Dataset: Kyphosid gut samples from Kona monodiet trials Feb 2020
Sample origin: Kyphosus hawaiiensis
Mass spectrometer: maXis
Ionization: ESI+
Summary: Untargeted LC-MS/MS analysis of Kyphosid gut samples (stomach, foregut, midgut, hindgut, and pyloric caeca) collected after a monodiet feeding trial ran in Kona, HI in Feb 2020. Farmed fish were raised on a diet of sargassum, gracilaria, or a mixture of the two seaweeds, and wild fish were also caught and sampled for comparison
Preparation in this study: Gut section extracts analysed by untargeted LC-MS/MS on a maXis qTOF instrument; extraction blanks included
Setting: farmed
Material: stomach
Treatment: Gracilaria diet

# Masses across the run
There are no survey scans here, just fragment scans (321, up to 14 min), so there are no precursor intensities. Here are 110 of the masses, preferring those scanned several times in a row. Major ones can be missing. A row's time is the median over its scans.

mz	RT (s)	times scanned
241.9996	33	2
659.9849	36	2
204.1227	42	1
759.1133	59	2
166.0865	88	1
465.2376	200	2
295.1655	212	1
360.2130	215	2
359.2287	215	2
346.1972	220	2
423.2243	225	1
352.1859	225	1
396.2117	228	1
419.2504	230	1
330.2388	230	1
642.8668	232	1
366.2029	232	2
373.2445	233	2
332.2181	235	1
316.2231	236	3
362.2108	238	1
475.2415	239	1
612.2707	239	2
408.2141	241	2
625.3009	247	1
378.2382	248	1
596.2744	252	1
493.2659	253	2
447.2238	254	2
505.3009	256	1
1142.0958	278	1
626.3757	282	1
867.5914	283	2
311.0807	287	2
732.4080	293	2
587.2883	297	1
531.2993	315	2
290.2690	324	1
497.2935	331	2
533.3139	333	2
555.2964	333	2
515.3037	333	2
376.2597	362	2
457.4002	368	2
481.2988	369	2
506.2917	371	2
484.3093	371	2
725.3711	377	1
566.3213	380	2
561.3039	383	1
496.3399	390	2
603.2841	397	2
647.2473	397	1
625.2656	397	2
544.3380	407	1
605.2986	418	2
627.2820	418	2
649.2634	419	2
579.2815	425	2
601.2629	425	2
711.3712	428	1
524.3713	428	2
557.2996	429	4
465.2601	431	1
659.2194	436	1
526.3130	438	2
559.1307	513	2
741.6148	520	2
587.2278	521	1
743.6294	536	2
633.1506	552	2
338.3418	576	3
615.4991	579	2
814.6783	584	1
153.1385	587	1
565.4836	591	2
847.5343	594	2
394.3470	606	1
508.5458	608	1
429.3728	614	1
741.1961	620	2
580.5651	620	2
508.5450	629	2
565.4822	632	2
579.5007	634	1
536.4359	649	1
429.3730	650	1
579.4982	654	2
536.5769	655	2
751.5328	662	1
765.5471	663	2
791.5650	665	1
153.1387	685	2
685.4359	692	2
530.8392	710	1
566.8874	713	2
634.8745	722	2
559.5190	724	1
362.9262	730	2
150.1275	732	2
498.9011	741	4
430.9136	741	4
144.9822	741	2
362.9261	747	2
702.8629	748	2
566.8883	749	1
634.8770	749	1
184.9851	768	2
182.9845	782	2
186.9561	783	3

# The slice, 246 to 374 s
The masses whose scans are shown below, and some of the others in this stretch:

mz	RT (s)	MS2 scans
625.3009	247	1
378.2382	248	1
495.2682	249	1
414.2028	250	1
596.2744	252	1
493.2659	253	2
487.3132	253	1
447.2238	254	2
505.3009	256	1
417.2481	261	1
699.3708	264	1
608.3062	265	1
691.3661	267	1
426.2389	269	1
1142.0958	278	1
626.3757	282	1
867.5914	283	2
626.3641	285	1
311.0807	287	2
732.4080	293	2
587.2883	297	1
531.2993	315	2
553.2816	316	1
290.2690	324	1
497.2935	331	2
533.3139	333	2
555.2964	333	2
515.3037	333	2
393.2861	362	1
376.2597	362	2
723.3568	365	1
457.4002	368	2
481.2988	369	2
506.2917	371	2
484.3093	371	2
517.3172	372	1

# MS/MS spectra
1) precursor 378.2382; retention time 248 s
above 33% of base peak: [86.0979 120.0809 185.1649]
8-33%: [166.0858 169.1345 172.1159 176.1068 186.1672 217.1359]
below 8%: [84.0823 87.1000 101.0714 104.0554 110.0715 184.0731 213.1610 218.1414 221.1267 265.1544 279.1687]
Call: Ion formula C20H32N3O4+; adduct and structure open. Estimated probability 0.91. Likely class: Polypeptides. This scan alone may not settle the call.
Peak formulas, by exact mass: 185.1649 = C10H21N2O+; 176.1068 = C11H14NO+; 169.1345 = C9H17N2O+; 166.0858 = C9H12NO2+; 120.0809 = C8H10N+

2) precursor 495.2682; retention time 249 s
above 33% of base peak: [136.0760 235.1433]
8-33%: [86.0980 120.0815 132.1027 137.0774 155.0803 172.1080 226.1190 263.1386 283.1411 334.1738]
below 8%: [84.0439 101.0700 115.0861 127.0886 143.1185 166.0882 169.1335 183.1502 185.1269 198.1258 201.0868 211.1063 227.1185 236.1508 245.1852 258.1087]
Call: Small ions: 172.1080 C7H14N3O2+, 136.0760 C8H10NO+, 115.0861 C5H11N2O+, 84.0439 C4H6NO+. Commonly read as 136.0760 (tyrosine immonium), though other structures fit.

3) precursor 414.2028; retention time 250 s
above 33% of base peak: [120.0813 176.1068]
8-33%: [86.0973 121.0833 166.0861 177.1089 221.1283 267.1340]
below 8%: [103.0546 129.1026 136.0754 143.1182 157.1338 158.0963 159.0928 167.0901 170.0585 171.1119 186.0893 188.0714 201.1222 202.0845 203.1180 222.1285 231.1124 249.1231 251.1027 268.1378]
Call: [M+H]+ of C22H27N3O5; probably Phe-Thr-Phe, CC(O)C(NC(=O)C(N)Cc1ccccc1)C(=O)NC(Cc1ccccc1)C(=O)O or a near isomer. Estimated probability 0.72. Likely class: Polypeptides.
Peak formulas, by exact mass: 267.1340 = C13H19N2O4+; 251.1027 = C12H15N2O4+; 249.1231 = C13H17N2O3+; 221.1283 = C12H17N2O2+; 203.1180 = C12H15N2O+; 176.1068 = C11H14NO+; 171.1119 = C8H15N2O2+; 166.0861 = C9H12NO2+; 157.1338 = C8H17N2O+; 120.0813 = C8H10N+; 103.0546 = C8H7+; 86.0973 = C5H12N+

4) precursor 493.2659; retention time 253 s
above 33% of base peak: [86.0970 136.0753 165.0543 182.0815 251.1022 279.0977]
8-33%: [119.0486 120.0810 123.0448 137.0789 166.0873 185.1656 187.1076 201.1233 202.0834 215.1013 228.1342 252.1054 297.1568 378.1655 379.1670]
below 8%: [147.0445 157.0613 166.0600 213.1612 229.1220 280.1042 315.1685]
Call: Likely formula C24H36N4O7 ([M+H]+, ion C24H37N4O7+). Estimated probability 0.88. Likely class: Polypeptides. This scan alone may not settle the call.
Peak formulas, by exact mass: 378.1655 = C18H24N3O6+; 279.0977 = C13H15N2O5+; 251.1022 = C12H15N2O4+; 229.1220 = C15H17O2+; 228.1342 = C10H18N3O3+; 201.1233 = C9H17N2O3+; 187.1076 = C8H15N2O3+; 185.1656 = C10H21N2O+; 182.0815 = C9H12NO3+; 165.0543 = C9H9O3+; 157.0613 = C6H9N2O3+; 147.0445 = C9H7O2+; 136.0753 = C8H10NO+; 123.0448 = C7H7O2+; 120.0810 = C8H10N+; 119.0486 = C8H7O+; 86.0970 = C5H12N+

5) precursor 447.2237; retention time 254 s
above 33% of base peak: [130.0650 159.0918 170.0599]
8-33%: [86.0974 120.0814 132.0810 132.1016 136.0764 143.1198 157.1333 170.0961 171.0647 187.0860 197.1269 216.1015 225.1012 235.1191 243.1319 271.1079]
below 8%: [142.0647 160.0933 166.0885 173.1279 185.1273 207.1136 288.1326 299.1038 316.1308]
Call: Likely formula C22H30N4O6 ([M+H]+, ion C22H31N4O6+). Estimated probability 0.98.
Peak formulas, by exact mass: 271.1079 = C15H15N2O3+; 235.1191 = C11H15N4O2+; 216.1015 = C13H14NO2+; 207.1136 = C11H15N2O2+; 187.0860 = C11H11N2O+; 173.1279 = C8H17N2O2+; 170.0961 = C12H12N+; 170.0599 = C11H8NO+; 159.0918 = C10H11N2+; 157.1333 = C8H17N2O+; 142.0647 = C10H8N+; 136.0764 = C8H10NO+; 132.1016 = C6H14NO2+; 132.0810 = C9H10N+; 130.0650 = C9H8N+; 120.0814 = C8H10N+; 86.0974 = C5H12N+
Candidates for C22H30N4O6 [M+H]+, with the chance of each: CC(C)CC(NC(=O)C(CCC(=O)O)NC(=O)C(N)Cc1c[nH]c2ccccc12)C(=O)O: 0.13; CCC(C)C(NC(=O)C(CCC(=O)O)NC(=O)C(N)Cc1c[nH]c2ccccc12)C(=O)O: 0.07; other: 0.80

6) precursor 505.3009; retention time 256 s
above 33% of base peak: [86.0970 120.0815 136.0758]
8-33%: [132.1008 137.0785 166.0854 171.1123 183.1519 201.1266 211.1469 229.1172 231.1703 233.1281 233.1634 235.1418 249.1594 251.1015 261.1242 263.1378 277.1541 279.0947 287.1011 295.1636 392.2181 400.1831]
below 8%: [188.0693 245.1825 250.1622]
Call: Small ions: 136.0758 C8H10NO+, 86.0970 C5H12N+. Commonly read as 136.0758 (tyrosine immonium), 86.0970 (leucine or isoleucine immonium), though other structures fit.

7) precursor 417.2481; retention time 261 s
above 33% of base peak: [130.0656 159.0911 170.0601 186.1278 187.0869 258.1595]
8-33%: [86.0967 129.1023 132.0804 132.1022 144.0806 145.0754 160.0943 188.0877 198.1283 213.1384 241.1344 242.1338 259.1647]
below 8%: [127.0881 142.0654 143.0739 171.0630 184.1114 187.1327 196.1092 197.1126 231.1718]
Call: Small ions: 159.0911 C10H11N2+, 145.0754 C9H9N2+, 144.0806 C10H10N+, 142.0654 C10H8N+, 132.1022 C6H14NO2+, 132.0804 C9H10N+, 130.0656 C9H8N+, 129.1023 C6H13N2O+, 86.0967 C5H12N+. Commonly read as 159.0911 (tryptophan immonium), 130.0656 (indole methylene), 86.0967 (leucine or isoleucine immonium), though other structures fit.

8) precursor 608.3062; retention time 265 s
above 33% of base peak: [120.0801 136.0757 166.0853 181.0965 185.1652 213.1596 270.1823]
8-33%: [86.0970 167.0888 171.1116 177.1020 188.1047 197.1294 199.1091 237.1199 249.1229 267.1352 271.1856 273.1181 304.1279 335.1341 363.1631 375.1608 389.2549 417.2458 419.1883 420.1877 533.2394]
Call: Small ions: 136.0757 C8H10NO+, 86.0970 C5H12N+. Commonly read as 136.0757 (tyrosine immonium), 86.0970 (leucine or isoleucine immonium), though other structures fit.

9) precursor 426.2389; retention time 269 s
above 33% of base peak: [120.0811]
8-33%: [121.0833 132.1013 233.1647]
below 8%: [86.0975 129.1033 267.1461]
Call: Likely formula C24H31N3O4 ([M+H]+, ion C24H32N3O4+). Estimated probability 0.97. Likely class: Polypeptides.
Peak formulas, by exact mass: 233.1647 = C14H21N2O+; 132.1013 = C6H14NO2+; 120.0811 = C8H10N+
Candidates for C24H31N3O4 [M+H]+, with the chance of each: Phe-Leu-Phe, CC(C)CC(NC(=O)C(N)Cc1ccccc1)C(=O)NC(Cc1ccccc1)C(=O)O: 0.25; Leu-Phe-Phe, CC(C)CC(N)C(=O)NC(Cc1ccccc1)C(=O)NC(Cc1ccccc1)C(=O)O: 0.14; Phe-Phe-Leu, CC(C)CC(NC(=O)C(Cc1ccccc1)NC(=O)C(N)Cc1ccccc1)C(=O)O: 0.04; Phe-Ile-Phe, CCC(C)C(NC(=O)C(N)Cc1ccccc1)C(=O)NC(Cc1ccccc1)C(=O)O: 0.03; other: 0.54

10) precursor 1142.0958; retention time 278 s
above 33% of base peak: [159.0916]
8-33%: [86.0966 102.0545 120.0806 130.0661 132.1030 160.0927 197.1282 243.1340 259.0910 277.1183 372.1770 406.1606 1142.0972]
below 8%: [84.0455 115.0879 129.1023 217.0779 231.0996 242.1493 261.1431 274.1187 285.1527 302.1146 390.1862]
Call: Small ions: 159.0916 C10H11N2+, 129.1023 C6H13N2O+, 120.0806 C8H10N+, 102.0545 C4H8NO2+, 86.0966 C5H12N+. Commonly read as 159.0916 (tryptophan immonium), 120.0806 (phenylalanine immonium), though other structures fit.

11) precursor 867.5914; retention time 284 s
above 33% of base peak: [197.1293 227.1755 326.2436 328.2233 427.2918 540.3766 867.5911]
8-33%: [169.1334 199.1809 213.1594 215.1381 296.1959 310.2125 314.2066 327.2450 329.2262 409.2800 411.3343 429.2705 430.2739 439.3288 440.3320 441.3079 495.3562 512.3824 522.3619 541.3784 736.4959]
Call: Likely formula C43H78N8O10 ([M+H]+, ion C43H79N8O10+). Estimated probability 0.78.
Peak formulas, by exact mass: 867.5911 = precursor; 736.4959 = C37H66N7O8+; 540.3766 = C27H50N5O6+; 326.2436 = C17H32N3O3+; 314.2066 = C15H28N3O4+; 310.2125 = C16H28N3O3+; 227.1755 = C12H23N2O2+; 213.1594 = C11H21N2O2+; 199.1809 = C11H23N2O+; 197.1293 = C10H17N2O2+; 169.1334 = C9H17N2O+

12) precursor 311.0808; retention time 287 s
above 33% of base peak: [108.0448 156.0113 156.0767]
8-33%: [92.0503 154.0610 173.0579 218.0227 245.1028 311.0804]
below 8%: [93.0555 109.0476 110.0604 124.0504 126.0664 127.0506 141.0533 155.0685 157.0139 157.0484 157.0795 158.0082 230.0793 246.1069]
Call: [M+H]+ of C12H14N4O4S, probably Sulfadimethoxine, COc1cc(NS(=O)(=O)c2ccc(N)cc2)nc(OC)n1. Estimated probability 0.79. Likely class: Benzene and substituted derivatives.
Peak formulas, by exact mass: 311.0804 = precursor; 245.1028 = C12H13N4O2+ loss of H2O2S; 218.0227 = C6H8N3O4S+ from *S(=O)(=O)Nc1cc(OC)nc(OC)n1; 156.0767 = C6H10N3O2+ from *Nc1cc(OC)nc(OC)n1; 156.0113 = C6H6NO2S+ from *S(=O)(=O)c1ccc(N)cc1; 154.0610 = C6H8N3O2+ from *Nc1cc(OC)nc(OC)n1; 108.0448 = C6H6NO+; 92.0503 = C6H6N+ from *c1ccc(N)cc1
Candidates for C12H14N4O4S [M+H]+, with the chance of each: Sulfadimethoxine, COc1cc(NS(=O)(=O)c2ccc(N)cc2)nc(OC)n1: 0.79; sulphamoprine, COc1cc(OC)nc(NS(=O)(=O)c2ccc(N)cc2)n1: 0.09; Sulfadoxine, COc1ncnc(NS(=O)(=O)c2ccc(N)cc2)c1OC: 0.05; other: 0.07

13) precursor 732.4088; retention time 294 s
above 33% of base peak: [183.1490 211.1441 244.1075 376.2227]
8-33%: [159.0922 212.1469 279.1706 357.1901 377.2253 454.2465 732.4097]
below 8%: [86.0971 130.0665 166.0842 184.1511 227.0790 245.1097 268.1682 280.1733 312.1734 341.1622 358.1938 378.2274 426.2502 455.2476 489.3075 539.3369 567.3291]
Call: Likely formula C39H53N7O7 ([M+H]+, ion C39H54N7O7+). Estimated probability 0.78.
Peak formulas, by exact mass: 732.4097 = precursor; 567.3291 = C30H43N6O5+; 489.3075 = C26H41N4O5+; 376.2227 = C20H30N3O4+; 357.1901 = C18H29O7+; 279.1706 = C15H23N2O3+; 244.1075 = C13H14N3O2+; 211.1441 = C11H19N2O2+; 183.1490 = C10H19N2O+; 159.0922 = C10H11N2+; 86.0971 = C5H12N+

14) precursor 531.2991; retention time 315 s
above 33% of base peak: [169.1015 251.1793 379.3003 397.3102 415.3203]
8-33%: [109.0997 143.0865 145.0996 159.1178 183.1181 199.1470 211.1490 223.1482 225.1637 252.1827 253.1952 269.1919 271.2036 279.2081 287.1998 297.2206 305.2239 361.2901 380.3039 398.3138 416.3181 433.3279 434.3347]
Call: Ion formula C27H47O8S+; adduct and structure open. This scan alone may not settle the call.

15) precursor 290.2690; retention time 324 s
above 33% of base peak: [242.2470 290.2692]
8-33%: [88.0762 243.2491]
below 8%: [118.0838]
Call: Tentative composition C16H36NO3+. Estimated probability 0.50.
Peak formulas, by exact mass: 290.2692 = precursor; 242.2470 = C15H32NO+ loss of CH4O2; 88.0762 = C4H10NO+
Candidates for C16H36NO3 [M]+, with the chance of each: dodecyl-hydroxy-bis(2-hydroxyethyl)azanium, CCCCCCCCCCCC[N+](O)(CCO)CCO: 0.43; other: 0.57

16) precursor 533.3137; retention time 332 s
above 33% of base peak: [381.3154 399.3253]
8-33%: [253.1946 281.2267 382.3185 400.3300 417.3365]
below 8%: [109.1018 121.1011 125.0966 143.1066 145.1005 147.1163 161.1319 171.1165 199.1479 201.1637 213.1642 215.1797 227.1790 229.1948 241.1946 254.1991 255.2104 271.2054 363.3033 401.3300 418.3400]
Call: Tentative composition C27H49O8S+. Another ion of the same compound would help confirm this.

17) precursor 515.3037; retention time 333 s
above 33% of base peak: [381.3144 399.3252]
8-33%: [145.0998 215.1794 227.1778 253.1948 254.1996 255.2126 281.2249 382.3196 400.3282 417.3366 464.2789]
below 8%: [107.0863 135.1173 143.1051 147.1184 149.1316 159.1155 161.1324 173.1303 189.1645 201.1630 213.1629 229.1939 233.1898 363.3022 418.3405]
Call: Tentative composition C27H47O7S+. Another ion of the same compound would help confirm this.

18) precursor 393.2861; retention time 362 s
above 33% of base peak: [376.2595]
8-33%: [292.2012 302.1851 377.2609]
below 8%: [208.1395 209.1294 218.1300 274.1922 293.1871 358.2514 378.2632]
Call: Tentatively CC(C)(C)C(=O)Nc1cc(NC(=O)C(C)(C)C)cc(NC(=O)C(C)(C)C)c1 (C21H33N3O3, [M+NH4]+). Estimated probability 0.67.
Peak formulas, by exact mass: 376.2595 = C21H34N3O3+ loss of NH3; 292.2012 = C16H26N3O2+; 209.1294 = C11H17N2O2+
Candidates for C21H33N3O3 [M+NH4]+, with the chance of each: CC(C)(C)C(=O)Nc1cc(NC(=O)C(C)(C)C)cc(NC(=O)C(C)(C)C)c1: 0.67; N-[3,5-bis(2-methylbutanoylamino)phenyl]-2-methylbutanamide, CCC(C)C(=O)Nc1cc(NC(=O)C(C)CC)cc(NC(=O)C(C)CC)c1: 0.05; other: 0.28

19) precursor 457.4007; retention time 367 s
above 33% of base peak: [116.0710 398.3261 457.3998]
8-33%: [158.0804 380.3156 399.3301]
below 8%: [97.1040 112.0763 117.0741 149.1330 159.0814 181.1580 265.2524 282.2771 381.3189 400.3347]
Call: Losses from the precursor: C3H9N to 398.3261. Small ions: 116.0710 C5H10NO2+. Candidate ion formulas, none certain: C26H53N2O4+, score 0.40.

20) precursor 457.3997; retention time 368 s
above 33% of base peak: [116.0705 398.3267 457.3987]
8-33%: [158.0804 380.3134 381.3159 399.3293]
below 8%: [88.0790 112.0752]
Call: Losses from the precursor: C3H9N to 398.3267. Small ions: 116.0705 C5H10NO2+.

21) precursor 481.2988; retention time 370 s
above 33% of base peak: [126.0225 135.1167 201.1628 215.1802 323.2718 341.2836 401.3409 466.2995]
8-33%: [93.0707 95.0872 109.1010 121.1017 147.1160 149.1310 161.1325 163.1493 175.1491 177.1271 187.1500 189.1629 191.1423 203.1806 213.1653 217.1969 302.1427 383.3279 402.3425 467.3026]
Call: Tentative composition C27H45O5S+. Another ion of the same compound would help confirm this. Estimated probability 0.65.
Peak formulas, by exact mass: 401.3409 = C27H45O2+ loss of SO3; 341.2836 = C24H37O+; 215.1802 = C16H23+; 201.1628 = C15H21+; 191.1423 = C13H19O+; 189.1629 = C14H21+; 177.1271 = C12H17O+; 175.1491 = C13H19+; 161.1325 = C12H17+; 147.1160 = C11H15+; 135.1167 = C10H15+; 121.1017 = C9H13+; 109.1010 = C8H13+; 93.0707 = C7H9+

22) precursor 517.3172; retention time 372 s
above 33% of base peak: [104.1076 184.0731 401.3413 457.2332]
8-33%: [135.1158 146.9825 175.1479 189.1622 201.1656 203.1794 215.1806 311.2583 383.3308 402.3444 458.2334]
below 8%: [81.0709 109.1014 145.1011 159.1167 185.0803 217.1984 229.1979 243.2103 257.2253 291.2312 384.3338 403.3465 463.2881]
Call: Small ions: 159.1167 C12H15+, 145.1011 C11H13+, 109.1014 C8H13+, 104.1076 C5H14NO+. Commonly read as 104.1076 (choline), though other structures fit.

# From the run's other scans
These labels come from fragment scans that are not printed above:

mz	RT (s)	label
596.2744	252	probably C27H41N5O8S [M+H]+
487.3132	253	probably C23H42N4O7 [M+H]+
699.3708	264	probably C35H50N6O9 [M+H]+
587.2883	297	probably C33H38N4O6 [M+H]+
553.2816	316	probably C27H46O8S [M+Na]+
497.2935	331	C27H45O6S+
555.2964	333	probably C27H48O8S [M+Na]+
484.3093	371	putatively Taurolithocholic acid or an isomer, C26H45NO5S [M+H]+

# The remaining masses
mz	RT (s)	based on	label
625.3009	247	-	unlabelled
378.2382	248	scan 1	probably C20H32N3O4+
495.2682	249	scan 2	unlabelled
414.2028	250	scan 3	likely Phe-Thr-Phe or an isomer, C22H27N3O5 [M+H]+
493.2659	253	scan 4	probably C24H36N4O7 [M+H]+
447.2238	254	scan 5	probably C22H30N4O6 [M+H]+
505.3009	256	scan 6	unlabelled
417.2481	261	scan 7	unlabelled
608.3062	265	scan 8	unlabelled
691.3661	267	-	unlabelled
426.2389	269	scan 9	probably C24H31N3O4 [M+H]+
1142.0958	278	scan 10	unlabelled
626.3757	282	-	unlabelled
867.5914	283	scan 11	probably C43H78N8O10 [M+H]+
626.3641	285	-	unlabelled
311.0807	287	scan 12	likely Sulfadimethoxine, C12H14N4O4S [M+H]+, often an added standard
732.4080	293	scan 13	probably C39H53N7O7 [M+H]+
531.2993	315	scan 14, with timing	probably [M+H]+ of the molecule that gives 553.2816 (C27H46O8S)
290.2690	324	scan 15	tentatively C16H36NO3+
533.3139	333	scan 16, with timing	probably [M+H]+ of the molecule that gives 555.2964 (C27H48O8S)
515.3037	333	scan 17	tentatively C27H47O7S+
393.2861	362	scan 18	tentatively CC(C)(C)C(=O)Nc1cc(NC(=O)C(C)(C)C)cc(NC(=O)C(C)(C)C)c1, C21H33N3O3 [M+NH4]+, usually a lab contaminant
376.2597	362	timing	probably [M+H]+ of the molecule that gives 393.2861 (C21H33N3O3), usually a lab contaminant
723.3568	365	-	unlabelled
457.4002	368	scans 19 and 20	unlabelled
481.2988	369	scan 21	tentatively C27H45O5S+
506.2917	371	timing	probably [M+Na]+ of the molecule that gives 484.3093 (putatively Taurolithocholic acid or an isomer)
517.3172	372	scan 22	unlabelled

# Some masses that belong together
- At 316 s, 2 masses probably come from one molecule, C27H46O8S: 553.2816 [M+Na]+ and 531.2993 [M+H]+.
- At 333 s, 2 masses probably come from one molecule, C27H48O8S: 555.2964 [M+Na]+ and 533.3139 [M+H]+.
- At 362 s, 2 masses probably come from one molecule, tentatively CC(C)(C)C(=O)Nc1cc(NC(=O)C(C)(C)C)cc(NC(=O)C(C)(C)C)c1 (C21H33N3O3), usually a lab contaminant: 393.2861 [M+NH4]+ and 376.2597 [M+H]+.
- At 371 s, 2 masses probably come from one molecule, putatively Taurolithocholic acid or an isomer (C26H45NO5S): 484.3093 [M+H]+ and 506.2917 [M+Na]+.